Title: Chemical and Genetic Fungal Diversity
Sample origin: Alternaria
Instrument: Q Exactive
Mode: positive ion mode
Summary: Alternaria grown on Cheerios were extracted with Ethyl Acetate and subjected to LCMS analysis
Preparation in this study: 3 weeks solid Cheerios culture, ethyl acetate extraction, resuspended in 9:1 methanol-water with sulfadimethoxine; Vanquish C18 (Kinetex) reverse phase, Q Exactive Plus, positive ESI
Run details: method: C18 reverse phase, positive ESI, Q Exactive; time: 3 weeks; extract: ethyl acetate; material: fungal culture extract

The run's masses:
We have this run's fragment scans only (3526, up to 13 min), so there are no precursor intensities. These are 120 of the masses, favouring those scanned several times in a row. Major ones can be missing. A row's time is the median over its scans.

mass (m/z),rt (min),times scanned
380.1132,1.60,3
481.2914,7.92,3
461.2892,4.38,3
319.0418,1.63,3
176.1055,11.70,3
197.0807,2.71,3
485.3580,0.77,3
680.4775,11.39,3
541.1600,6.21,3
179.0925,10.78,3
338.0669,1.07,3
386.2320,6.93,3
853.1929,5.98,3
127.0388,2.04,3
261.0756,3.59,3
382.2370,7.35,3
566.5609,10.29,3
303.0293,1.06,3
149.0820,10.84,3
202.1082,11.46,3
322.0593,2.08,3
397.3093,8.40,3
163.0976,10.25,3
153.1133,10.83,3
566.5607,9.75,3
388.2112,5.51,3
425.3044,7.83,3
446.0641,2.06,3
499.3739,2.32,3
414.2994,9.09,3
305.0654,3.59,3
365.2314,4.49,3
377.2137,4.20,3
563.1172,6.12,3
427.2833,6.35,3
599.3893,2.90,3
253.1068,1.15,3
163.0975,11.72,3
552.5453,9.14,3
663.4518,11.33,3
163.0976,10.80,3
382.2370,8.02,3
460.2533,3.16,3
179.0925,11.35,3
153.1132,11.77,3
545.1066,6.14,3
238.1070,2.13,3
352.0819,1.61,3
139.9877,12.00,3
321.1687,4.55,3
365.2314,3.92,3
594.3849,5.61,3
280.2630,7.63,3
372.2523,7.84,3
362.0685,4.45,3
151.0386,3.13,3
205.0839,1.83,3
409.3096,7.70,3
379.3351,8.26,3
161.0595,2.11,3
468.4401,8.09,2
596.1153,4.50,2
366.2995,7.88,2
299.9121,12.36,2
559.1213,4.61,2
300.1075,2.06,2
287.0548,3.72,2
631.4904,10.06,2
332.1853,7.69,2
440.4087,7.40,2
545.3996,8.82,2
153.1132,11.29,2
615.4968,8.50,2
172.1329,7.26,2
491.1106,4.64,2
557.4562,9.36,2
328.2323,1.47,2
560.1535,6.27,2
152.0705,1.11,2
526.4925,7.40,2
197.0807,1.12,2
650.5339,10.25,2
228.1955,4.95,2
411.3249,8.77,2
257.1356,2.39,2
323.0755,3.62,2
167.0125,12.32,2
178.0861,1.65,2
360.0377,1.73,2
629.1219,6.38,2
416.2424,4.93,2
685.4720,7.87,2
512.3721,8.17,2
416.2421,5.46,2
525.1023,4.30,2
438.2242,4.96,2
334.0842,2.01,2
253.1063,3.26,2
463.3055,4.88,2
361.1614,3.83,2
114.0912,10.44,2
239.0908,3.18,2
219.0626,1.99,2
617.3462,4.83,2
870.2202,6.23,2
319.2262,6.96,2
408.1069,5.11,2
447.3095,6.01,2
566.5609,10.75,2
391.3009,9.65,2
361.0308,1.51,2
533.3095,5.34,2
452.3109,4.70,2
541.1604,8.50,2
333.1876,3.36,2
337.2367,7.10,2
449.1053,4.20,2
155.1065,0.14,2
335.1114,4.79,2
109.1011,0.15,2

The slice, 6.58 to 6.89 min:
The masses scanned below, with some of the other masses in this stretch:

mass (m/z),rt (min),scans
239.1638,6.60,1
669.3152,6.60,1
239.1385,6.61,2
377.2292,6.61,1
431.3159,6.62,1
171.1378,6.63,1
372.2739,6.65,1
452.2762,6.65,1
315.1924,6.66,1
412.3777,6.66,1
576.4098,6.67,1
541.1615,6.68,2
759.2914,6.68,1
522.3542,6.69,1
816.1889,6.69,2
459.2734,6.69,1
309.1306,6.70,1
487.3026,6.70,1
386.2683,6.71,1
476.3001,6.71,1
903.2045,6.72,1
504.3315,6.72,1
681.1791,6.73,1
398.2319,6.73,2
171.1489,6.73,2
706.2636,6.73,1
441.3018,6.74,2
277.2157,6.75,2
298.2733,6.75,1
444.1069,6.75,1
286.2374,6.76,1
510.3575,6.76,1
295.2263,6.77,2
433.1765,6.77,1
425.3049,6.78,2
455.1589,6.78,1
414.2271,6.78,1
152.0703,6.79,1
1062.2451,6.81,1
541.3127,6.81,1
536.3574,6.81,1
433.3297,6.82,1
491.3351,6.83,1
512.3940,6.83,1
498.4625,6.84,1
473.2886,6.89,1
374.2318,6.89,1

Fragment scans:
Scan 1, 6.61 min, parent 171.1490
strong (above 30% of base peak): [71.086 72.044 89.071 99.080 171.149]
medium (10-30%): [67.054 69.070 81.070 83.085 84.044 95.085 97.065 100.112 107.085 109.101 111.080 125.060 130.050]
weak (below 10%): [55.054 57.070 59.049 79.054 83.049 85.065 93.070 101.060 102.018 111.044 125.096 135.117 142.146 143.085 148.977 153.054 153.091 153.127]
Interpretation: Assigned product ions: 99.080 C6H11O+, 89.071 C3H9N2O+, 71.086 C5H11+. C9H19N2O+; most likely C9H18N2O as [M+H]+. No structure assigned.

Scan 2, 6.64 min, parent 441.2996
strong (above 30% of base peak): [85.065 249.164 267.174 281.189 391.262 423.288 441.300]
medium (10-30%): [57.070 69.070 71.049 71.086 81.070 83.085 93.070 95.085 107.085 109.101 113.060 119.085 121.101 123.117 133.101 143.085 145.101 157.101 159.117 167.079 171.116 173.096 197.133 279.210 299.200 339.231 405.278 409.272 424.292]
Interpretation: Assigned product ions: 423.288 C28H39O3+, 281.189 C20H25O+, 249.164 C19H21+, 85.065 C5H9O+. Ion formula C28H41O4+; adduct and structure open.

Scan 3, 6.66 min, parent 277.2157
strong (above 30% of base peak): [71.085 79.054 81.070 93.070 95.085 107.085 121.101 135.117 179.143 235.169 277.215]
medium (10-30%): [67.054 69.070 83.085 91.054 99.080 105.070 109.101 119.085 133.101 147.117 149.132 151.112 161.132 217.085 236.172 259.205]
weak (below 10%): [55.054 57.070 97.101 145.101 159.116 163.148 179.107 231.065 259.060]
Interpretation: Peaks explained: 235.169 C15H23O2+, 93.070 C7H9+. Ion formula C18H29O2+; adduct and structure open.

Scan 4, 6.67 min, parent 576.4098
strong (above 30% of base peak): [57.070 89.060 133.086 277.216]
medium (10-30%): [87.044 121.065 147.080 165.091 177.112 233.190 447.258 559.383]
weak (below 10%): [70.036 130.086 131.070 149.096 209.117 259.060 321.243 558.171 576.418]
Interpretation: Peaks explained: 133.086 C6H13O3+, 89.060 C4H9O2+. [M+NH4]+ of C30H54O9; best candidate, uncertain: Anapoe-X-114, CC(C)(C)CC(C)(C)c1ccc(OCCOCCOCCOCCOCCOCCOCCOCCO)cc1.
Ranked candidates for C30H54O9 [M+NH4]+: Anapoe-X-114, CC(C)(C)CC(C)(C)c1ccc(OCCOCCOCCOCCOCCOCCOCCOCCO)cc1, p=0.53; CCCCCCCCc1ccc(OCCOCCOCCOCCOCCOCCOCCOCCO)cc1, p=0.11; not listed, p=0.36

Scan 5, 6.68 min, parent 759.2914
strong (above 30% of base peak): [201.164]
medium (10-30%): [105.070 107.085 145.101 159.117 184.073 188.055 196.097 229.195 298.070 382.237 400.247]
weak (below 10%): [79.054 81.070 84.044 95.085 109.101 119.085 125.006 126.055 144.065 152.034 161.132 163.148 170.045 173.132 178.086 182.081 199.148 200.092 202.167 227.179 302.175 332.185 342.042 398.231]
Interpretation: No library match. Candidate ion formulas, none certain: C32H47N4O17+, score 0.20. Fragments with one fitting formula: 173.132 C13H17+, 159.117 C12H15+, 145.101 C11H13+, 107.085 C8H11+, 105.070 C8H9+.

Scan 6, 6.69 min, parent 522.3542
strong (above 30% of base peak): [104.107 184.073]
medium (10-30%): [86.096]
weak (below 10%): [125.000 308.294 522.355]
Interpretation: Assigned ions: 184.073 C5H15NO4P+, 104.107 C5H14NO+, 86.096 C5H12N+. Lipid: LPC 18:1 (C26H52NO7P, [M+H]+).

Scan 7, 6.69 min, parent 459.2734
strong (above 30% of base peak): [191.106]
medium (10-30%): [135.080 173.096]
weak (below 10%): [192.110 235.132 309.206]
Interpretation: Assigned product ions: 309.206 C18H29O4+, 235.132 C14H19O3+, 191.106 C12H15O2+, 173.096 C12H13O+, 135.080 C9H11O+. [M+H]+ of C27H38O6, probably CCCCOCCOCC(O)COc1ccc(C(C)(C)c2ccc(OCC3CO3)cc2)cc1.
Ranked candidates for C27H38O6 [M+H]+: CCCCOCCOCC(O)COc1ccc(C(C)(C)c2ccc(OCC3CO3)cc2)cc1, p=0.71; not listed, p=0.29

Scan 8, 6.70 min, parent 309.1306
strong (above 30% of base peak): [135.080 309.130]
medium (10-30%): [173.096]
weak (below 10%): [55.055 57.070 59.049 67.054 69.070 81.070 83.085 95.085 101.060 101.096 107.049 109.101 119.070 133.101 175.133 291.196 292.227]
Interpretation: Best ion formula, uncertain: C14H22NaO6+. A better scan would help confirm this.

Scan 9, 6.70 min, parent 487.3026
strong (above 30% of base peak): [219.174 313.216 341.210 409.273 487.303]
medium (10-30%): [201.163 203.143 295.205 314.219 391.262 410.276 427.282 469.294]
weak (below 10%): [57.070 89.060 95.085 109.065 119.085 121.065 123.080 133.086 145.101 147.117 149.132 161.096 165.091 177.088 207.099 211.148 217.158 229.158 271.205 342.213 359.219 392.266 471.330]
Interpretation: Peaks explained: 469.294 C29H41O5+, 409.273 C27H37O3+, 391.262 C27H35O2+, 341.210 C22H29O3+, 313.216 C21H29O2+, 219.174 C15H23O+. C29H43O6+; most likely C29H42O6 as [M+H]+. No structure assigned.

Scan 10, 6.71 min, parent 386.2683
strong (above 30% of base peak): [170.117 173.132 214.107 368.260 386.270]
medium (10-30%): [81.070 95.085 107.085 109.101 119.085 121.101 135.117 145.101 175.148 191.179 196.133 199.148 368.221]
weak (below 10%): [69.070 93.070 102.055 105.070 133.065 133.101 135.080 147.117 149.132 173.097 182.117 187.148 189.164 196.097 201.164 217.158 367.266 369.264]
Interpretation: Fragment formulas: 196.133 C11H18NO2+, 191.179 C14H23+, 173.132 C13H17+, 170.117 C9H16NO2+, 107.085 C8H11+, 95.085 C7H11+. C24H36NO3+; most likely C24H35NO3 as [M+H]+. No structure assigned.

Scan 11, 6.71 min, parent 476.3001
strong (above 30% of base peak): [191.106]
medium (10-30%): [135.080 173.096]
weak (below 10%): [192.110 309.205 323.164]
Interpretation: Appears at about the same time as scan 7, and the two masses fit one molecule, C27H38O6, as [M+H]+ there and [M+NH4]+ here. Fragments: 309.205 C18H29O4+, 191.106 C12H15O2+, 173.096 C12H13O+, 135.080 C9H11O+. [M+NH4]+ of C27H38O6, probably CCCCOCCOCC(O)COc1ccc(C(C)(C)c2ccc(OCC3CO3)cc2)cc1. Class: Benzene and substituted derivatives.
Ranked candidates for C27H38O6 [M+NH4]+: CCCCOCCOCC(O)COc1ccc(C(C)(C)c2ccc(OCC3CO3)cc2)cc1, p=0.78; not listed, p=0.22

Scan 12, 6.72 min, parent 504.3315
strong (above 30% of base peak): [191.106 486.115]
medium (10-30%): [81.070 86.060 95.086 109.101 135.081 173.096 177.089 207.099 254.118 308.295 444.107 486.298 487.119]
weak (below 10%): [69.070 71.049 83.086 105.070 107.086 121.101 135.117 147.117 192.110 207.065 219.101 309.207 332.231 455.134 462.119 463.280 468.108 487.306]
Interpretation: Best ion formula, uncertain: C29H46NO6+. A better scan would help confirm this.

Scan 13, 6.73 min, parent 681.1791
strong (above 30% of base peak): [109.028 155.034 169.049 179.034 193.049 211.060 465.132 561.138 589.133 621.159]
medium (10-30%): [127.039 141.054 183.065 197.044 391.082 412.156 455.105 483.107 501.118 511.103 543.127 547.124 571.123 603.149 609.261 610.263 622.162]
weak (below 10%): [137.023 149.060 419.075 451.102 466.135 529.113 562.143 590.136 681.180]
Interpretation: Assigned product ions: 621.159 C32H29O13+, 193.049 C10H9O4+, 179.034 C9H7O4+, 169.049 C8H9O4+. C34H33O15+; most likely C34H32O15 as [M+H]+. No structure assigned. Class: Benzopyrans.
Ranked candidates for C34H32O15 [M+H]+: COC(=O)C12Oc3c(c(O)cc(C)c3-c3ccc4c(c3O)C(=O)C3C(=O)CC(C)C(O)C3(C(=O)OC)O4)C(=O)C1C(=O)CCC2OC(C)=O, p=0.20; COC(=O)C12Oc3cc(C)c(-c4ccc(O)c5c4OC4(C(=O)OC)C(C(=O)CC(C)C4OC(C)=O)C5=O)c(O)c3C(=O)C1C(=O)CCC2O, p=0.11; not listed, p=0.69

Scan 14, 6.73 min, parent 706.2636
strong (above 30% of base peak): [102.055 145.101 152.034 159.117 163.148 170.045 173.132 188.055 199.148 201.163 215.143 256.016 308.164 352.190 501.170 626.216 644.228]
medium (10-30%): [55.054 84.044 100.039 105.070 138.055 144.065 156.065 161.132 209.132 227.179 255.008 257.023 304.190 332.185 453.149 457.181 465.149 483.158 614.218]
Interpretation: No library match. Candidate ion formulas, none certain: C41H40NO10+, score 0.57. If right, neutral C41H39NO10, [M+H]+. Assuming C41H40NO10+: assigned ions: 352.190 C22H26NO3+, 201.163 C15H21+, 188.055 C7H10NO5+.

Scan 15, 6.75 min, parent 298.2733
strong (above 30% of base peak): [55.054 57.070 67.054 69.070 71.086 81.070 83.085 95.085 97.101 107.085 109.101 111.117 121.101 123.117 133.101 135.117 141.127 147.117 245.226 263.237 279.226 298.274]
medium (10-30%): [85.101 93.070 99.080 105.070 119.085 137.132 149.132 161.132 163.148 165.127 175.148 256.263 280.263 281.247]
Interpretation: Assigned product ions: 95.085 C7H11+, 81.070 C6H9+, 69.070 C5H9+. Ion formula C18H36NO2+; adduct and structure open.

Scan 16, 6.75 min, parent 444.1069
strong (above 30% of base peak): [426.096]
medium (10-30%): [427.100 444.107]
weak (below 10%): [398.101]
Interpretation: Assigned ions: 426.096 C25H16NO6+, 398.101 C24H16NO5+. Best ion formula, uncertain: C25H18NO7+.

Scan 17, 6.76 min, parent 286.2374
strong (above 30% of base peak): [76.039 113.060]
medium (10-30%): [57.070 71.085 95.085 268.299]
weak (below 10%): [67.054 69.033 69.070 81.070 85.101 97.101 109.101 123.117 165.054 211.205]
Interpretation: Assigned ions: 95.085 C7H11+, 85.101 C6H13+, 81.070 C6H9+, 76.039 C2H6NO2+, 71.085 C5H11+, 57.070 C4H9+. Tentative: Gly-C14:0 (C16H31NO3, [M+H]+), CCCCCCCCCCCCCC(=O)NCC(=O)O, or a close isomer. Chain isomers are possible.

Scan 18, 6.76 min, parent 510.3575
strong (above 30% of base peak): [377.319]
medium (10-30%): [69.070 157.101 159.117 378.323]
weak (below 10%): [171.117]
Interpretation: Best ion formula, uncertain: C32H48NO4+.

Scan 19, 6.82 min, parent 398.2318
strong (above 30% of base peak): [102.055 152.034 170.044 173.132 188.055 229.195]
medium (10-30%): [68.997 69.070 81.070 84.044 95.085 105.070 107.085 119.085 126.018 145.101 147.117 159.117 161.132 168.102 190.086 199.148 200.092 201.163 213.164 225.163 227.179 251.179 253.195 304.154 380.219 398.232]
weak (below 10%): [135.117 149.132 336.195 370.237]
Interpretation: Fragments: 229.195 C17H25+, 173.132 C13H17+, 170.044 C7H8NO4+, 152.034 C7H6NO3+, 102.055 C4H8NO2+, 84.044 C4H6NO+. C24H32NO4+; most likely C24H31NO4 as [M+H]+. No structure assigned. Class: Pyrrolines.
Ranked candidates for C24H31NO4 [M+H]+: Altercrasin E, CC=CC1C=C2C=CC3CC(C)CCC3C2(C)C(=O)C12C(=O)NC(C(C)O)C2=O, p=0.15; CC=CC=CC1C=CC2CC(C)C=CC2C1(C)C(O)=C1C(=O)NC(C(C)O)C1=O (in silico), p=0.10; not listed, p=0.75

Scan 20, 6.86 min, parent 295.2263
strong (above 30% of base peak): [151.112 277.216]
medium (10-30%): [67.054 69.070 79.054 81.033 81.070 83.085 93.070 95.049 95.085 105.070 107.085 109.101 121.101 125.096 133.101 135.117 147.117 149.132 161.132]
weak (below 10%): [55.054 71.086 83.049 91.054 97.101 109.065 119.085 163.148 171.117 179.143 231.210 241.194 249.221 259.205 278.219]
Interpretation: Assigned ions: 277.216 C18H29O2+, 151.112 C10H15O+, 93.070 C7H9+, 81.070 C6H9+. A weak lead: FA 18:3;O, C18H30O3, [M+H]+.

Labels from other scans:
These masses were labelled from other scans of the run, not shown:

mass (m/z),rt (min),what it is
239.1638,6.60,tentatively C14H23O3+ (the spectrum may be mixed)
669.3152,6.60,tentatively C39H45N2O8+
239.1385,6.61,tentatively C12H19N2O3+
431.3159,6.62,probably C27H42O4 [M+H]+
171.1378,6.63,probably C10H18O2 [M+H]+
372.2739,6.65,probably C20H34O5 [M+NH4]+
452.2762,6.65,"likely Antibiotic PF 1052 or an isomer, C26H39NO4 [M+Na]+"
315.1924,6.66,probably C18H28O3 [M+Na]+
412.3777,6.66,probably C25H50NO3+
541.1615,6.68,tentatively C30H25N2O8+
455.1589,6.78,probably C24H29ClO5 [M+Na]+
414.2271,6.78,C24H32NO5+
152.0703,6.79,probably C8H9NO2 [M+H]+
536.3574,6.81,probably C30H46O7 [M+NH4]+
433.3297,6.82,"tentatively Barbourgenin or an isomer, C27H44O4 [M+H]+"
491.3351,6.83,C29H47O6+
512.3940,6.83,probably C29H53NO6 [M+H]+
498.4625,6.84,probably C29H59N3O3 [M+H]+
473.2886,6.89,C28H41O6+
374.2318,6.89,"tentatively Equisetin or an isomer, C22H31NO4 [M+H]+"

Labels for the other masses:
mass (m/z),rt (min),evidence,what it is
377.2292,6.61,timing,probably [M+Na]+ of the molecule that gives 372.2739 (C20H34O5)
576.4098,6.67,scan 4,"tentatively Anapoe-X-114, C30H54O9 [M+NH4]+, usually a lab contaminant"
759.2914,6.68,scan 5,unassigned
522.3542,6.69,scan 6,"LPC 18:1, C26H52NO7P [M+H]+"
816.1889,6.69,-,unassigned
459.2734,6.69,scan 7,"likely CCCCOCCOCC(O)COc1ccc(C(C)(C)c2ccc(OCC3CO3)cc2)cc1, C27H38O6 [M+H]+, usually a lab contaminant"
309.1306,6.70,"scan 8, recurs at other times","tentatively C14H22NaO6+ (perhaps background, or a peak's tail)"
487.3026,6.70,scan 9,probably C29H42O6 [M+H]+
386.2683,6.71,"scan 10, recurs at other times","probably C24H35NO3 [M+H]+ (perhaps background, or a peak's tail)"
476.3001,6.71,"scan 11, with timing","probably [M+NH4]+ of the molecule that gives 459.2734 (C27H38O6), usually a lab contaminant"
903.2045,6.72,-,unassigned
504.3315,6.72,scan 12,tentatively C29H46NO6+
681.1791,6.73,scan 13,probably C34H32O15 [M+H]+
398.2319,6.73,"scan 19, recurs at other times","probably C24H31NO4 [M+H]+ (perhaps background, or a peak's tail)"
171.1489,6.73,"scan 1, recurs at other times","probably C9H18N2O [M+H]+ (perhaps background, or a peak's tail)"
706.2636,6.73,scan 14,unassigned
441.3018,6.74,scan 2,C28H41O4+
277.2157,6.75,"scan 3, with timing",probably [M+H-H2O]+ of the molecule that gives 295.2263 (tentatively FA 18:3;O)
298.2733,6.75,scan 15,C18H36NO2+
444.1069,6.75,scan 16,tentatively C25H18NO7+
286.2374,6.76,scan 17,"tentatively Gly-C14:0 or an isomer, C16H31NO3 [M+H]+"
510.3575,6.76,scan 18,tentatively C32H48NO4+
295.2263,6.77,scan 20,"tentatively FA 18:3;O, C18H30O3 [M+H]+"
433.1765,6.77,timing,probably [M+H]+ of the molecule that gives 455.1589 (C24H29ClO5)
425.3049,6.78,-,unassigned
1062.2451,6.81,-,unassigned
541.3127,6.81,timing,probably [M+Na]+ of the molecule that gives 536.3574 (C30H46O7)

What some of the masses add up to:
- At 6.65 min, 2 masses probably come from one molecule, C20H34O5: 372.2739 [M+NH4]+ and 377.2292 [M+Na]+.
- At 6.69 min, 2 masses probably come from one molecule, likely CCCCOCCOCC(O)COc1ccc(C(C)(C)c2ccc(OCC3CO3)cc2)cc1 (C27H38O6), usually a lab contaminant: 459.2734 [M+H]+ and 476.3001 [M+NH4]+.
- At 6.77 min, 2 masses probably come from one molecule, tentatively FA 18:3;O (C18H30O3): 295.2263 [M+H]+ and 277.2157 [M+H-H2O]+.
- At 6.78 min, 2 masses probably come from one molecule, C24H29ClO5: 455.1589 [M+Na]+ and 433.1765 [M+H]+.
- At 6.81 min, 2 masses probably come from one molecule, C30H46O7: 536.3574 [M+NH4]+ and 541.3127 [M+Na]+.